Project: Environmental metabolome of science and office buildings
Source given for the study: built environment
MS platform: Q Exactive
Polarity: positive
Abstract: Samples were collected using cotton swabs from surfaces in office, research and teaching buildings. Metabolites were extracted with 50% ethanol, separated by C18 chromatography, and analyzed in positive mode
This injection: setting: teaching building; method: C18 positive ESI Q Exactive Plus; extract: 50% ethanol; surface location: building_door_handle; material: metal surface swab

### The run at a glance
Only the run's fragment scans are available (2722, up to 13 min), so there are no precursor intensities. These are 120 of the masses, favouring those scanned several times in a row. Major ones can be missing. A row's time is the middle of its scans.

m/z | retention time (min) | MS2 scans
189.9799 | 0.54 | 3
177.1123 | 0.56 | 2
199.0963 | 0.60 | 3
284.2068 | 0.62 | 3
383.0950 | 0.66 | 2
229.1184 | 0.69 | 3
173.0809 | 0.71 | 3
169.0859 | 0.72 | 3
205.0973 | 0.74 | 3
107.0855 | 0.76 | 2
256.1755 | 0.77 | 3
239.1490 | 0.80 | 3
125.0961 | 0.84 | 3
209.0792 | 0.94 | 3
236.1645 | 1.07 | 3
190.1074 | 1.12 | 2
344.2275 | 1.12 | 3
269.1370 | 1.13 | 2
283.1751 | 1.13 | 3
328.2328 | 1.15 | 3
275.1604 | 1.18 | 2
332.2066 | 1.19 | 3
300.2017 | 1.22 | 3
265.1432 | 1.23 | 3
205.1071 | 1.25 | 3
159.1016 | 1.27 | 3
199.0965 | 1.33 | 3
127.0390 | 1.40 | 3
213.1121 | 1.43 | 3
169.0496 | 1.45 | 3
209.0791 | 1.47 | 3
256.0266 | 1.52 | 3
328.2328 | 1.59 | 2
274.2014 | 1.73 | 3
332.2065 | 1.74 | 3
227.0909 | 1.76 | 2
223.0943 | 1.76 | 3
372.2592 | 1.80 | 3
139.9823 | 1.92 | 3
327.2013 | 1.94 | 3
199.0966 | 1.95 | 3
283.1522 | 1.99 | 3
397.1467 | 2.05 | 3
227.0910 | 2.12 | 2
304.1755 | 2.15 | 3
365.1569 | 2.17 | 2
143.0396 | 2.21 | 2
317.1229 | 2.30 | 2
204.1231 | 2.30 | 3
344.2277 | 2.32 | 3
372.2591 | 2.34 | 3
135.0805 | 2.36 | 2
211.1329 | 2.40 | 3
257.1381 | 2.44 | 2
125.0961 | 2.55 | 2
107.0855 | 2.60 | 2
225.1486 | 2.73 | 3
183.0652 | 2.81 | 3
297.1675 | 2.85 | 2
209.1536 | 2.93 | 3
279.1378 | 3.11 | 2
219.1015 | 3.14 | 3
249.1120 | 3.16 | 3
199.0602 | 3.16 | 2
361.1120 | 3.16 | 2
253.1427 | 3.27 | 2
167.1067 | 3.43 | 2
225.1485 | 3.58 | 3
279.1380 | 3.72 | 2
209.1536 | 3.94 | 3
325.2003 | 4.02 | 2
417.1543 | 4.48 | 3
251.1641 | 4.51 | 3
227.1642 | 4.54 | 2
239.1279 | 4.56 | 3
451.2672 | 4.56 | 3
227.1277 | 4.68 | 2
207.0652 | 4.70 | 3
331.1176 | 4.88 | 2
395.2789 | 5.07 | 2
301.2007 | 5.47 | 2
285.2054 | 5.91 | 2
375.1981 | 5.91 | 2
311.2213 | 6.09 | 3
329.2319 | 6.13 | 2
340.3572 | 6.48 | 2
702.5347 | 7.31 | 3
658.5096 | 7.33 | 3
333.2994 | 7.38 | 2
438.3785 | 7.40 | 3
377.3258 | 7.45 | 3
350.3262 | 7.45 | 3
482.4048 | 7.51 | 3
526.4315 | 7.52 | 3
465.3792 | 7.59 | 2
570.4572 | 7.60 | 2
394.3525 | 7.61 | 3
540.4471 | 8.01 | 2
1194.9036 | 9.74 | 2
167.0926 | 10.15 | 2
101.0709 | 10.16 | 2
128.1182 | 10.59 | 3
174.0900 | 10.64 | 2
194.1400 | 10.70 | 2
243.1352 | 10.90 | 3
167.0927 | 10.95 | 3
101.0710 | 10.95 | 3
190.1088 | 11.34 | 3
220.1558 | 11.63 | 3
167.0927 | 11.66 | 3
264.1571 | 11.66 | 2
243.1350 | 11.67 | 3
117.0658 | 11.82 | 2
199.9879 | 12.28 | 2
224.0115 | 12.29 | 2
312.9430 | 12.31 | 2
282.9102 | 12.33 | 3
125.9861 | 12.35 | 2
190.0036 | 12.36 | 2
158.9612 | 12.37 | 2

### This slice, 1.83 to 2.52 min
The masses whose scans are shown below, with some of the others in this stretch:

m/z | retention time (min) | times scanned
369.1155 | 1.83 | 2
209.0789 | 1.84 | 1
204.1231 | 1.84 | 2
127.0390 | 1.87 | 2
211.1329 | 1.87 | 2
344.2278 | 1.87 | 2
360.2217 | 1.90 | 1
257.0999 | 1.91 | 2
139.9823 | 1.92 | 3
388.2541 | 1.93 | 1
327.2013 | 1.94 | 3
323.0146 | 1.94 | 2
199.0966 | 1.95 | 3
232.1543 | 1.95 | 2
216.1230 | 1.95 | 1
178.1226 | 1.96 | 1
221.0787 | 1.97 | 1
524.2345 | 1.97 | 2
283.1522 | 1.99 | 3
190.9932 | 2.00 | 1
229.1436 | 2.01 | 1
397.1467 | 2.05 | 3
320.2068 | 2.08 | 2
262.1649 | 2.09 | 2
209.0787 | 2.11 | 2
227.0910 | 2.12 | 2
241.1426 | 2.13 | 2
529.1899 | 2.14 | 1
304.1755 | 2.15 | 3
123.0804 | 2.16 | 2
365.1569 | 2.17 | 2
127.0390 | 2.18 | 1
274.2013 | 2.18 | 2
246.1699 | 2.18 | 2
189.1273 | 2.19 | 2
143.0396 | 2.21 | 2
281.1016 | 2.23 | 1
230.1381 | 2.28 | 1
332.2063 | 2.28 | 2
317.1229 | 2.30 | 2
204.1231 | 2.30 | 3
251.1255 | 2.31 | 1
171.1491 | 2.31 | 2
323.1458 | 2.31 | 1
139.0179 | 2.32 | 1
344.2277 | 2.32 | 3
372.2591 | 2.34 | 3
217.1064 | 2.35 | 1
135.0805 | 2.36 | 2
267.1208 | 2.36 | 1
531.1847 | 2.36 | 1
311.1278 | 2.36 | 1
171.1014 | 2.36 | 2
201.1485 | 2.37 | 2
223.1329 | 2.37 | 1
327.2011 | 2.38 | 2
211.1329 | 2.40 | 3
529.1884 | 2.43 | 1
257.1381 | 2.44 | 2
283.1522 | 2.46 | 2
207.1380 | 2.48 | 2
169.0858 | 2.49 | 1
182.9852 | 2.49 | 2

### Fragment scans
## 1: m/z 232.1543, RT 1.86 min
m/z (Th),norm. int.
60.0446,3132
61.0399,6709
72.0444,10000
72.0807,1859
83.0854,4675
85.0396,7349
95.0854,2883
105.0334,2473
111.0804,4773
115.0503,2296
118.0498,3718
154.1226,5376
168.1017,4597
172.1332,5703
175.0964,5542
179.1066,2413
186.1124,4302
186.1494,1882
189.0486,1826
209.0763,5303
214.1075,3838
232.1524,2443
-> The ion is C11H22NO4+. Estimated probability 1.00.
Peak formulas, by exact mass: 232.1524 C11H22NO4+ precursor; 186.1494 C10H20NO2+ loss of CH2O2; 186.1124 C9H16NO3+ loss of C2H6O; 179.1066 C11H15O2+ loss of 2 H2O + NH3; 175.0964 C8H15O4+ loss of C3H7N; 172.1332 C9H18NO2+ loss of C2H4O2; 168.1017 C9H14NO2+; 154.1226 C9H16NO+ loss of C2H6O3; 118.0498 C4H8NO3+; 111.0804 C7H11O+; 105.0334 C7H5O+; 95.0854 C7H11+; 83.0854 C6H11+; 72.0807 C4H10N+; 72.0444 C3H6NO+; 60.0446 C2H6NO+

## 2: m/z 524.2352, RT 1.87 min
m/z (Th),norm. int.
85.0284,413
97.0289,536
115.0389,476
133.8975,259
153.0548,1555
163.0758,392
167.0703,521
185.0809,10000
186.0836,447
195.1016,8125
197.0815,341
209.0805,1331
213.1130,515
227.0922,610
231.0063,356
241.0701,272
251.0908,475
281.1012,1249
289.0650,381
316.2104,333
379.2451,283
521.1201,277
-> Likely formula C22H34O13 ([M+NH4]+, ion C22H38NO13+). Estimated probability 0.97. Likely class: Organooxygen compounds.
Peak formulas, by exact mass: 281.1012 C14H17O6+; 251.0908 C13H15O5+; 227.0922 C11H15O5+; 213.1130 C11H17O4+; 209.0805 C11H13O4+; 195.1016 C11H15O3+; 185.0809 C9H13O4+; 167.0703 C9H11O3+; 153.0548 C8H9O3+; 115.0389 C5H7O3+; 97.0289 C5H5O2+; 85.0284 C4H5O2+

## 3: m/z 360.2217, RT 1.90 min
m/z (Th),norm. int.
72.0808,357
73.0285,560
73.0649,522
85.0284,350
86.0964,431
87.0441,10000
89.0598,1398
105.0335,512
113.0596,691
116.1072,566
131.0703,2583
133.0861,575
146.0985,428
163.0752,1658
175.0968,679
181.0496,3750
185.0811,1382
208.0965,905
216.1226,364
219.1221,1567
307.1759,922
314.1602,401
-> Best ion formula, uncertain: C14H34NO9+. Estimated probability 0.58.
Peak formulas, by exact mass: 307.1759 C14H27O7+ loss of 2 H2O + NH3; 185.0811 C9H13O4+; 181.0496 C9H9O4+; 175.0968 C8H15O4+; 163.0752 C10H11O2+; 133.0861 C6H13O3+; 131.0703 C6H11O3+; 113.0596 C6H9O2+; 105.0335 C7H5O+; 89.0598 C4H9O2+; 87.0441 C4H7O2+; 73.0649 C4H9O+; 73.0285 C3H5O2+

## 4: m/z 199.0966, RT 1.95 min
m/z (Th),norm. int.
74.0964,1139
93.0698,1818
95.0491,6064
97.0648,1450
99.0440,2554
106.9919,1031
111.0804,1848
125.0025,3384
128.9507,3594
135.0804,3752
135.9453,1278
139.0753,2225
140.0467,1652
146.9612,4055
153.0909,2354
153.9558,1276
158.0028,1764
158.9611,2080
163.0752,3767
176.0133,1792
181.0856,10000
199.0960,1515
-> Likely formula C10H14O4 ([M+H]+, ion C10H15O4+). Estimated probability 0.92.
Peak formulas, by exact mass: 199.0960 C10H15O4+ precursor; 181.0856 C10H13O3+ loss of H2O; 163.0752 C10H11O2+ loss of 2 H2O; 153.0909 C9H13O2+ loss of CH2O2; 140.0467 C7H8O3+•; 139.0753 C8H11O2+ loss of C2H4O2; 135.0804 C9H11O+ loss of CH2O2 + H2O; 111.0804 C7H11O+ loss of C3H4O3; 99.0440 C5H7O2+; 97.0648 C6H9O+; 95.0491 C6H7O+; 93.0698 C7H9+

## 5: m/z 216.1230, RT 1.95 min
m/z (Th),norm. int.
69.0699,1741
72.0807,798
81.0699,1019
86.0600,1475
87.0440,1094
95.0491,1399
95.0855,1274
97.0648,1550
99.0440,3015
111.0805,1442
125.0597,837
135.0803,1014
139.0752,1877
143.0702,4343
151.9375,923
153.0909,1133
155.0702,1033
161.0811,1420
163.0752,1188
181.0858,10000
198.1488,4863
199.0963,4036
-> Elutes with scan 4, and the two masses fit one molecule, C10H14O4, as [M+H]+ there and [M+NH4]+ here. That would make the ion C10H18NO4+.
Peak formulas, by exact mass: 199.0963 C10H15O4+ loss of NH3; 181.0858 C10H13O3+ loss of H2O + NH3; 163.0752 C10H11O2+ loss of 2 H2O + NH3; 161.0811 C7H13O4+ loss of C3H5N; 155.0702 C8H11O3+ loss of C2H7NO; 153.0909 C9H13O2+ loss of CH5NO2; 143.0702 C7H11O3+ loss of C3H7NO; 139.0752 C8H11O2+ loss of C2H7NO2; 135.0803 C9H11O+; 125.0597 C7H9O2+ loss of C3H9NO2; 111.0805 C7H11O+; 99.0440 C5H7O2+; 97.0648 C6H9O+; 95.0855 C7H11+; 95.0491 C6H7O+; 87.0440 C4H7O2+; 81.0699 C6H9+; 69.0699 C5H9+
Candidates for C10H14O4 [M+NH4]+, with the chance of each: 15% 1-(2-methyl-5-oxooxolan-2-yl)pentane-1,4-dione, CC(=O)CCC(=O)C1(C)CCC(=O)O1; 3% 5-methyl-5-[(5-oxooxolan-2-yl)methyl]oxolan-2-one, CC1(CC2CCC(=O)O2)CCC(=O)O1; 82% other

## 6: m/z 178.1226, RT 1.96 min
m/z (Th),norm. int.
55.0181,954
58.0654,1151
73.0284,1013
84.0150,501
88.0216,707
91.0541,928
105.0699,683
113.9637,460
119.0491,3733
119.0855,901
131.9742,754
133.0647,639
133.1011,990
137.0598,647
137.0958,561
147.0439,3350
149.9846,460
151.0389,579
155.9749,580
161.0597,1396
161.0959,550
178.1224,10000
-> The ion is C11H16NO+. Estimated probability 0.94.
Peak formulas, by exact mass: 178.1224 C11H16NO+ precursor; 161.0959 C11H13O+ loss of NH3; 137.0958 C9H13O+ loss of C2H3N; 133.1011 C10H13+ loss of CH3NO; 133.0647 C9H9O+ loss of C2H7N; 119.0855 C9H11+ loss of C2H5NO; 119.0491 C8H7O+ loss of C3H9N; 105.0699 C8H9+ loss of C3H7NO; 91.0541 C7H7+ loss of C4H9NO; 58.0654 C3H8N+; 55.0181 C3H3O+
Candidates for C11H16NO [M]+, with the chance of each: 33% trimethyl(phenacyl)azanium, C[N+](C)(C)CC(=O)c1ccccc1; 67% other

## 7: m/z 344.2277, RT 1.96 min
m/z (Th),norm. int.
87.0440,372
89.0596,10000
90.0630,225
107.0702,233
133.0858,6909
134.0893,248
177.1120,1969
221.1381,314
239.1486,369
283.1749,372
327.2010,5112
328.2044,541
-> Best structure, with high confidence: heptaethylene glycol, OCCOCCOCCOCCOCCOCCOCCO (C14H30O8, [M+NH4]+). Estimated probability 0.96. Likely class: Organooxygen compounds.
Peak formulas, by exact mass: 327.2010 C14H31O8+ loss of NH3; 177.1120 C8H17O4+ from *CCOCCOCCOCCO; 133.0858 C6H13O3+ from *CCOCCOCCO; 89.0596 C4H9O2+ from *CCOCCO
Candidates for C14H30O8 [M+NH4]+, with the chance of each: 96% heptaethylene glycol, OCCOCCOCCOCCOCCOCCOCCO; 4% other

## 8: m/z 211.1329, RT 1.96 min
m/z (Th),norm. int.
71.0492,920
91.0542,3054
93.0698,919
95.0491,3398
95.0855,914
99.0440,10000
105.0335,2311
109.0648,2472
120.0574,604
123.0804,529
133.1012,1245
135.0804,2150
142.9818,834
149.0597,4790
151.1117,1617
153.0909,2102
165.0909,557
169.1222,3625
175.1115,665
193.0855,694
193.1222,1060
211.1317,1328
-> The ion is C12H19O3+. Estimated probability 1.00.
Peak formulas, by exact mass: 211.1317 C12H19O3+ precursor; 193.1222 C12H17O2+ loss of H2O; 175.1115 C12H15O+ loss of 2 H2O; 169.1222 C10H17O2+ loss of C2H2O; 165.0909 C10H13O2+ loss of C2H6O; 153.0909 C9H13O2+ loss of C3H6O; 151.1117 C10H15O+ loss of C2H4O2; 149.0597 C9H9O2+; 135.0804 C9H11O+ loss of C3H8O2; 133.1012 C10H13+ loss of C2H6O3; 123.0804 C8H11O+ loss of C4H8O2; 109.0648 C7H9O+; 105.0335 C7H5O+; 99.0440 C5H7O2+; 95.0855 C7H11+; 95.0491 C6H7O+; 93.0698 C7H9+; 91.0542 C7H7+; 71.0492 C4H7O+

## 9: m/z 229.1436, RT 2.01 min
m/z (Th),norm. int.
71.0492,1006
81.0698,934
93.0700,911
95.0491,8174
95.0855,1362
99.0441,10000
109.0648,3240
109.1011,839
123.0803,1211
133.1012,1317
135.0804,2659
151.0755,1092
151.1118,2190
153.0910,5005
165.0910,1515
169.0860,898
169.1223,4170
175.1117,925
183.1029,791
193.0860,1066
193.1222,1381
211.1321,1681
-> Likely formula C12H20O4 ([M+H]+, ion C12H21O4+). Estimated probability 0.97.
Peak formulas, by exact mass: 211.1321 C12H19O3+ loss of H2O; 193.1222 C12H17O2+ loss of 2 H2O; 175.1117 C12H15O+ loss of 3 H2O; 169.1223 C10H17O2+ loss of C2H4O2; 169.0860 C9H13O3+ loss of C3H8O; 165.0910 C10H13O2+; 153.0910 C9H13O2+ loss of C3H8O2; 151.1118 C10H15O+ loss of C2H6O3; 151.0755 C9H11O2+; 135.0804 C9H11O+; 133.1012 C10H13+; 123.0803 C8H11O+; 109.1011 C8H13+; 109.0648 C7H9O+; 99.0441 C5H7O2+; 95.0855 C7H11+; 95.0491 C6H7O+; 93.0700 C7H9+; 81.0698 C6H9+; 71.0492 C4H7O+

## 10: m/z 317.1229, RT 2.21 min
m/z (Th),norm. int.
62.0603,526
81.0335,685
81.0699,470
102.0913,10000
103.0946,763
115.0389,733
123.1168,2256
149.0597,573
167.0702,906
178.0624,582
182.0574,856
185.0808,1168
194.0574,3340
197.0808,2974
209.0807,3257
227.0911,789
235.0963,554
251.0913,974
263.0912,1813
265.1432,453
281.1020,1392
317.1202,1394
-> Likely formula C14H20O8 ([M+H]+, ion C14H21O8+). Estimated probability 0.96.
Peak formulas, by exact mass: 317.1202 C14H21O8+ precursor; 281.1020 C14H17O6+ loss of 2 H2O; 263.0912 C14H15O5+ loss of 3 H2O; 251.0913 C13H15O5+; 235.0963 C13H15O4+; 227.0911 C11H15O5+ loss of C3H6O3; 209.0807 C11H13O4+; 197.0808 C10H13O4+; 194.0574 C10H10O4+•; 185.0808 C9H13O4+; 167.0702 C9H11O3+; 149.0597 C9H9O2+; 123.1168 C9H15+; 115.0389 C5H7O3+; 81.0699 C6H9+; 81.0335 C5H5O+

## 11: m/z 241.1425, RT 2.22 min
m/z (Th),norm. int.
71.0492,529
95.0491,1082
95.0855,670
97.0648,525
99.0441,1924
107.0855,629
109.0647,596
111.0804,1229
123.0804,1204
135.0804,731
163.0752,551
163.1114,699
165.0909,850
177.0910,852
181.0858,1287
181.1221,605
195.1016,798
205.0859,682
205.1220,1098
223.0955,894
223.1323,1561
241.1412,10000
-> Losses from the precursor: H2O to 223.1323, 2 H2O to 205.1220, C2H6O to 195.1016, C6H10O4 to 95.0855. Ranked ion formulas (unconfirmed): C13H21O4+, score 0.89. If C13H21O4+: assigned ions: 223.1323 C13H19O3+, 205.1220 C13H17O2+, 195.1016 C11H15O3+, 181.1221 C11H17O2+, 181.0858 C10H13O3+, 177.0910 C11H13O2+, 165.0909 C10H13O2+, 163.1114 C11H15O+, 163.0752 C10H11O2+, 135.0804 C9H11O+, 123.0804 C8H11O+, 111.0804 C7H11O+, 109.0647 C7H9O+, 107.0855 C8H11+, 99.0441 C5H7O2+, 97.0648 C6H9O+, 95.0855 C7H11+, 95.0491 C6H7O+, 71.0492 C4H7O+.

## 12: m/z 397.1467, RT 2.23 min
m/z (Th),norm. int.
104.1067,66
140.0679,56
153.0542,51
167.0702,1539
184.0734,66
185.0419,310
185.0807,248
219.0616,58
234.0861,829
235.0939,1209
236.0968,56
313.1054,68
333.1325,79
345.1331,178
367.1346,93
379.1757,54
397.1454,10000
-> [M+Na]+ of C17H26O9; a weak lead is Dihydrosyringin, COc1cc(CCCO)cc(OC)c1OC1OC(CO)C(O)C(O)C1O or something close to it. Estimated probability 0.51.
Peak formulas, by exact mass: 397.1454 C17H26NaO9+ precursor; 235.0939 C11H16NaO4+; 234.0861 C11H15NaO4+•; 185.0807 C9H13O4+; 185.0419 C6H10NaO5+; 167.0702 C9H11O3+
Candidates for C17H26O9 [M+Na]+, with the chance of each: 41% Dihydrosyringin, COc1cc(CCCO)cc(OC)c1OC1OC(CO)C(O)C(O)C1O; 59% other

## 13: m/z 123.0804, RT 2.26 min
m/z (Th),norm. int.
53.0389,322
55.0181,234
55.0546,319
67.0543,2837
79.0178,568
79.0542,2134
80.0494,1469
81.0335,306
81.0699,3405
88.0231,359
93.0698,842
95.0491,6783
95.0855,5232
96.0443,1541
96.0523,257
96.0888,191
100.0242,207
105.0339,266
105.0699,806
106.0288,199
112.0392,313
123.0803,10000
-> Likely formula C8H10O ([M+H]+, ion C8H11O+). Estimated probability 0.85.
Peak formulas, by exact mass: 123.0803 C8H11O+ precursor; 105.0699 C8H9+ loss of H2O; 95.0855 C7H11+ loss of CO; 95.0491 C6H7O+ loss of C2H4; 93.0698 C7H9+ loss of CH2O; 81.0699 C6H9+ loss of C2H2O; 81.0335 C5H5O+ loss of C3H6; 79.0542 C6H7+ loss of C2H4O; 79.0178 C5H3O+ loss of C3H8; 67.0543 C5H7+ loss of C3H4O; 55.0546 C4H7+ loss of C4H4O; 53.0389 C4H5+ loss of C4H6O

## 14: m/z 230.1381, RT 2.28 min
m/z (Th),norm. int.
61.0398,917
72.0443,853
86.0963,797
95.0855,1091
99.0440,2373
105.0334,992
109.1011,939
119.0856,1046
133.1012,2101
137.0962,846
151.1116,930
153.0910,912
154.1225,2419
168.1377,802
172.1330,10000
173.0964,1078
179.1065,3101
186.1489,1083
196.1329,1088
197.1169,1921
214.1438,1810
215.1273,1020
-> The ion is C11H20NO4+. A better scan would help confirm this. Estimated probability 0.92.
Peak formulas, by exact mass: 186.1489 C10H20NO2+ loss of CO2; 172.1330 C9H18NO2+ loss of C2H2O2; 168.1377 C10H18NO+ loss of CH2O3; 154.1225 C9H16NO+ loss of C2H4O3; 153.0910 C9H13O2+ loss of C2H7NO2; 151.1116 C10H15O+ loss of CH5NO3; 137.0962 C9H13O+ loss of C2H7NO3; 133.1012 C10H13+; 119.0856 C9H11+; 109.1011 C8H13+; 105.0334 C7H5O+; 99.0440 C5H7O2+; 95.0855 C7H11+

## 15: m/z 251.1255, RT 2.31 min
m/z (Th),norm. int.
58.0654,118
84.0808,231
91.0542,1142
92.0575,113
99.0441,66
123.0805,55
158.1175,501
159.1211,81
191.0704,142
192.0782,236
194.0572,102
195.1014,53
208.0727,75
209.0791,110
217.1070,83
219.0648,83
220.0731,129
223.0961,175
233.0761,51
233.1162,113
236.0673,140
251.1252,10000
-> Fragments with one fitting formula: 158.1175 C8H16NO2+, 99.0441 C5H7O2+, 84.0808 C5H10N+, 58.0654 C3H8N+. Possible markers: 84.0808 (lysine or pipecolate immonium).

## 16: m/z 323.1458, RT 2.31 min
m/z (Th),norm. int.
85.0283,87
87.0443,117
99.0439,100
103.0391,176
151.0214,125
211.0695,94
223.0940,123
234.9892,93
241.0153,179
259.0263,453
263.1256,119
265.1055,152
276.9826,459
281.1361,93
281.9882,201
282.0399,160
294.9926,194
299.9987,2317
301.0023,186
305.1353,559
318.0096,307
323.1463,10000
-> Likely formula C15H24O6 ([M+Na]+, ion C15H24NaO6+).

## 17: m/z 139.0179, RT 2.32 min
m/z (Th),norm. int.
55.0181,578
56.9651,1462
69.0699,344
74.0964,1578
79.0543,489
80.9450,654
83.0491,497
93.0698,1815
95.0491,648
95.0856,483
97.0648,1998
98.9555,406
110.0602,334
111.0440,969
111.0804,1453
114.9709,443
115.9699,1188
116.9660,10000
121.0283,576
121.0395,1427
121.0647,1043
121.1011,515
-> Unassigned.

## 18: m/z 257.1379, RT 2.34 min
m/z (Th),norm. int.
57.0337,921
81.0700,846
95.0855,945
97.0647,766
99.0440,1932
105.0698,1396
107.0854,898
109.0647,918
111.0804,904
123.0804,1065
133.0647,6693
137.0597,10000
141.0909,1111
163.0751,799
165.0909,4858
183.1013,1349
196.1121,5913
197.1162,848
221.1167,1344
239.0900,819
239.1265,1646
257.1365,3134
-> Best ion formula, uncertain: C13H21O5+. Estimated probability 0.57.
Peak formulas, by exact mass: 257.1365 C13H21O5+ precursor; 221.1167 C13H17O3+ loss of 2 H2O; 183.1013 C10H15O3+ loss of C3H6O2; 165.0909 C10H13O2+ loss of C3H8O3; 163.0751 C10H11O2+; 141.0909 C8H13O2+; 137.0597 C8H9O2+; 133.0647 C9H9O+; 123.0804 C8H11O+; 111.0804 C7H11O+; 109.0647 C7H9O+; 107.0854 C8H11+; 105.0698 C8H9+; 99.0440 C5H7O2+; 97.0647 C6H9O+; 95.0855 C7H11+; 81.0700 C6H9+; 57.0337 C3H5O+
Candidates for C13H20O5 [M+H]+, with the chance of each: 42% 2-[4-(3-Hydroxypropyl)-2-methoxyphenoxy]-1,3-propanediol, COc1cc(CCCO)ccc1OC(CO)CO; 58% other

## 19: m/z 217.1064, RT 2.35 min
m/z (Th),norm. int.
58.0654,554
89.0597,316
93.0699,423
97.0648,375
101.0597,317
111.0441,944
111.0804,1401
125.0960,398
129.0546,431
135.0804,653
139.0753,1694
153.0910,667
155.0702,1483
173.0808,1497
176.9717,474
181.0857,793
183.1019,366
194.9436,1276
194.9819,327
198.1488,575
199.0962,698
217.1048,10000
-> Losses from the precursor: H2O to 199.0962, 2 H2O to 181.0857, CH2O2 + H2O to 153.0910. Fragments with one fitting formula: 173.0808 C8H13O4+, 155.0702 C8H11O3+, 129.0546 C6H9O3+, 125.0960 C8H13O+, 111.0804 C7H11O+, 111.0441 C6H7O2+, 101.0597 C5H9O2+, 97.0648 C6H9O+, 93.0699 C7H9+, 89.0597 C4H9O2+, 58.0654 C3H8N+. Possible markers: 89.0597 (polyethylene glycol unit).

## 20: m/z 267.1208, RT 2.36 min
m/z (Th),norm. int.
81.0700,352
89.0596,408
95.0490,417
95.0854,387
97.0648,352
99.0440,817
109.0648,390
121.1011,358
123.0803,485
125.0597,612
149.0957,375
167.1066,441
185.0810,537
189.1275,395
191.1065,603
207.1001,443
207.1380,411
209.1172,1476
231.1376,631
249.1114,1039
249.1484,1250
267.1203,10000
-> Likely formula C12H20O5 ([M+Na]+, ion C12H20NaO5+). Estimated probability 0.83.
Peak formulas, by exact mass: 267.1203 C12H20NaO5+ precursor; 209.1172 C12H17O3+; 207.1001 C10H16NaO3+ loss of C2H4O2; 191.1065 C12H15O2+; 185.0810 C9H13O4+ loss of C3H7NaO; 167.1066 C10H15O2+; 149.0957 C10H13O+; 125.0597 C7H9O2+; 123.0803 C8H11O+; 121.1011 C9H13+; 109.0648 C7H9O+; 99.0440 C5H7O2+; 97.0648 C6H9O+; 95.0854 C7H11+; 95.0490 C6H7O+; 89.0596 C4H9O2+; 81.0700 C6H9+

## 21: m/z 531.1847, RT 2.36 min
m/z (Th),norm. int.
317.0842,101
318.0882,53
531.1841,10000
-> Best ion formula, uncertain: C25H32NaO11+. A better scan would help confirm this. Estimated probability 0.73.
Peak formulas, by exact mass: 531.1841 C25H32NaO11+ precursor; 317.0842 C11H18NaO9+

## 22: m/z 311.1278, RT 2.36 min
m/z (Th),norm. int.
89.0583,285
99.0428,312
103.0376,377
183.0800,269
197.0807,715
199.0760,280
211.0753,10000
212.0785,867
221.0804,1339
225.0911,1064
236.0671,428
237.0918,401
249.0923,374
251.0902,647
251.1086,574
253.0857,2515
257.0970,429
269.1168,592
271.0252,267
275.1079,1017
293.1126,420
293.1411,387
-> Likely formula C19H18O4 ([M+H]+, ion C19H19O4+). Estimated probability 0.77.
Peak formulas, by exact mass: 269.1168 C17H17O3+ loss of C2H2O; 257.0970 C19H13O+ loss of 3 H2O; 253.0857 C16H13O3+ loss of C3H6O; 237.0918 C16H13O2+ loss of C3H6O2; 225.0911 C15H13O2+ loss of C4H6O2; 221.0804 C12H13O4+ loss of C7H6; 211.0753 C14H11O2+; 197.0807 C10H13O4+
Candidates for C19H18O4 [M+H]+, with the chance of each: 11% O=C1CCc2ccc(O)c(c2)-c2cc(ccc2O)CCC(=O)C1 (in silico); 6% O=C1C=CC(O)Cc2ccc(O)c(c2)-c2cc(ccc2O)CC1; 83% other

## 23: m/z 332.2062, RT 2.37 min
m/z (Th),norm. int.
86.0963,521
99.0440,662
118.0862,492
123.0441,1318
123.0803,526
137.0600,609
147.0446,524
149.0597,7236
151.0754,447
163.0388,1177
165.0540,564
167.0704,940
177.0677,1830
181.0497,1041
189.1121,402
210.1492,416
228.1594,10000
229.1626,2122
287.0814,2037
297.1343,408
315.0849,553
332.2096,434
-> Best ion formula, uncertain: C16H30NO6+. A better scan would help confirm this. Estimated probability 0.75.
Peak formulas, by exact mass: 332.2096 C16H30NO6+ precursor; 228.1594 C12H22NO3+; 210.1492 C12H20NO2+; 189.1121 C9H17O4+; 181.0497 C9H9O4+; 167.0704 C9H11O3+; 165.0540 C9H9O3+; 163.0388 C9H7O3+; 151.0754 C9H11O2+; 149.0597 C9H9O2+; 147.0446 C9H7O2+; 137.0600 C8H9O2+; 123.0803 C8H11O+; 123.0441 C7H7O2+; 99.0440 C5H7O2+

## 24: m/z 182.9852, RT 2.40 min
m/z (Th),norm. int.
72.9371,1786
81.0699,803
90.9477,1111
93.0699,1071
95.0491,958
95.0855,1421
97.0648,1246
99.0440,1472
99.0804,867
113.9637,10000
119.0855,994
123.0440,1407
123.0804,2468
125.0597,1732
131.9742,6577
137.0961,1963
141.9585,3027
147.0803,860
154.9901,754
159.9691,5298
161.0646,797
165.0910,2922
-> Reads as iron adduct ion (FeC5H7N2O2+). A better scan would help confirm this. Estimated probability 0.92.

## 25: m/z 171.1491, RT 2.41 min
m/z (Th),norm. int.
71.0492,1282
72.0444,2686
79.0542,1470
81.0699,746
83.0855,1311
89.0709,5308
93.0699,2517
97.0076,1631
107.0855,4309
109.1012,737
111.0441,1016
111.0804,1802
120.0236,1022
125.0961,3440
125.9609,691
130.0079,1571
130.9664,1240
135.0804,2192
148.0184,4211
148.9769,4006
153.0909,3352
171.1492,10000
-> [M+H]+ of C9H18N2O; a weak lead is 3-Cyclohexyl-1,1-dimethylurea, CN(C)C(=O)NC1CCCCC1 or something close to it. A better scan would help confirm this. Estimated probability 0.54.
Peak formulas, by exact mass: 171.1492 C9H19N2O+ precursor; 125.0961 C8H13O+ loss of CH6N2; 111.0804 C7H11O+ loss of C2H8N2; 109.1012 C8H13+ loss of CH6N2O; 107.0855 C8H11+; 93.0699 C7H9+; 89.0709 C3H9N2O+ loss of C6H10; 83.0855 C6H11+ loss of C3H8N2O; 81.0699 C6H9+ loss of C3H10N2O; 79.0542 C6H7+; 72.0444 C3H6NO+ loss of C6H13N; 71.0492 C4H7O+
Candidates for C9H18N2O [M+H]+, with the chance of each: 40% 3-Cyclohexyl-1,1-dimethylurea, CN(C)C(=O)NC1CCCCC1; 60% other

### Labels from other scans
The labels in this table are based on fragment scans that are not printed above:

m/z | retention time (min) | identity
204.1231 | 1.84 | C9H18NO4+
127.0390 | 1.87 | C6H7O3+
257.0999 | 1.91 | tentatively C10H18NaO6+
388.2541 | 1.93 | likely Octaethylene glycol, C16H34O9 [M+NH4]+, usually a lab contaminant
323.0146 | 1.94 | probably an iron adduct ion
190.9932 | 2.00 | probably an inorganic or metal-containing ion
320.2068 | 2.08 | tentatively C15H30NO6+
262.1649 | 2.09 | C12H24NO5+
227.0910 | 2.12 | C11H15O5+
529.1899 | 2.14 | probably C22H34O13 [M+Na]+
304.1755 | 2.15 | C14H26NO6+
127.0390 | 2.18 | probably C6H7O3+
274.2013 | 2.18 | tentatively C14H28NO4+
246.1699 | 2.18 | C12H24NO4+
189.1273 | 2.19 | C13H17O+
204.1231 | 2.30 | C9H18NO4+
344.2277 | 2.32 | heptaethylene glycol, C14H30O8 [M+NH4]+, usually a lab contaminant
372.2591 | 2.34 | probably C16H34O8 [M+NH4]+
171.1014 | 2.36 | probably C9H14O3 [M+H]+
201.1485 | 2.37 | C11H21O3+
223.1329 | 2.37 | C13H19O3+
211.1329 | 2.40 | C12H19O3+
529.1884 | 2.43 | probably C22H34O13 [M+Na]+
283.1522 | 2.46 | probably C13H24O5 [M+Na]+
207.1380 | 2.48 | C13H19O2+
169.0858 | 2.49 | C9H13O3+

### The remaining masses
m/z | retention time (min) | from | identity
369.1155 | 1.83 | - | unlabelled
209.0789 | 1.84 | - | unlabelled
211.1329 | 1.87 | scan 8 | C12H19O3+
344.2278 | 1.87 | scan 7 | heptaethylene glycol, C14H30O8 [M+NH4]+, usually a lab contaminant
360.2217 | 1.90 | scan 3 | tentatively C14H34NO9+
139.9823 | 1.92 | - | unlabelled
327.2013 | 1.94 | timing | probably [M+H]+ of the molecule that gives 344.2278 (heptaethylene glycol), usually a lab contaminant
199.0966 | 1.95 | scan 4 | probably C10H14O4 [M+H]+
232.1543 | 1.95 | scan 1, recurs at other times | C11H22NO4+ (perhaps background, or a peak's tail)
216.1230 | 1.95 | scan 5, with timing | probably [M+NH4]+ of the molecule that gives 199.0966 (C10H14O4)
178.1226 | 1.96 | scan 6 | C11H16NO+
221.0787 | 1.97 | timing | probably [M+Na]+ of the molecule that gives 199.0966 (C10H14O4)
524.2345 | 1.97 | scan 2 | probably C22H34O13 [M+NH4]+
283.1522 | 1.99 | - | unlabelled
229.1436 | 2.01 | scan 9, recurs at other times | probably C12H20O4 [M+H]+ (perhaps background, or a peak's tail)
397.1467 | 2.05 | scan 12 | tentatively Dihydrosyringin or an isomer, C17H26O9 [M+Na]+
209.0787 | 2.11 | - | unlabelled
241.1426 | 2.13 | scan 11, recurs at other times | unlabelled (perhaps background, or a peak's tail)
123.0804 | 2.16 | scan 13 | probably C8H10O [M+H]+
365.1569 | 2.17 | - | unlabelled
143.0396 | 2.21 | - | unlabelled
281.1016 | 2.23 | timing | probably [M+H-2H2O]+ of the molecule that gives 317.1229 (C14H20O8)
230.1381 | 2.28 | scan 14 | probably C11H20NO4+
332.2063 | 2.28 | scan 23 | tentatively C16H30NO6+
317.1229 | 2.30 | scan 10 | probably C14H20O8 [M+H]+
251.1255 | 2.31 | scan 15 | unlabelled
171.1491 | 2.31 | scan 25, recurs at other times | tentatively 3-Cyclohexyl-1,1-dimethylurea or an isomer, C9H18N2O [M+H]+ (perhaps background, or a peak's tail)
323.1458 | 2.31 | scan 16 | probably C15H24O6 [M+Na]+
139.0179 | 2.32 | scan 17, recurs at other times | unlabelled (perhaps background, or a peak's tail)
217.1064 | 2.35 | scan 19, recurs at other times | unlabelled (perhaps background, or a peak's tail)
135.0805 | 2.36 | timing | probably [M+H-2H2O]+ of the molecule that gives 171.1014 (C9H14O3)
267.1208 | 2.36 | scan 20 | probably C12H20O5 [M+Na]+
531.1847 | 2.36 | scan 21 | tentatively C25H32NaO11+
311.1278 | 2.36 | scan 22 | probably C19H18O4 [M+H]+
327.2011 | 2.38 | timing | probably [M+H]+ of the molecule that gives 344.2277 (heptaethylene glycol), usually a lab contaminant
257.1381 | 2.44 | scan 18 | tentatively C13H21O5+
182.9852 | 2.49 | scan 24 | probably an iron adduct ion

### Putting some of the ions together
- At 1.87 min, 2 masses probably come from one molecule, heptaethylene glycol (C14H30O8), usually a lab contaminant: 344.2278 [M+NH4]+ and 327.2013 [M+H]+.
- At 1.95 min, 3 masses probably come from one molecule, C10H14O4: 199.0966 [M+H]+, 221.0787 [M+Na]+ and 216.1230 [M+NH4]+.
- At 2.30 min, 2 masses probably come from one molecule, C14H20O8: 317.1229 [M+H]+ and 281.1016 [M+H-2H2O]+.
- At 2.32 min, 2 masses probably come from one molecule, heptaethylene glycol (C14H30O8), usually a lab contaminant: 344.2277 [M+NH4]+ and 327.2011 [M+H]+.
- At 2.36 min, 2 masses probably come from one molecule, C9H14O3: 171.1014 [M+H]+ and 135.0805 [M+H-2H2O]+.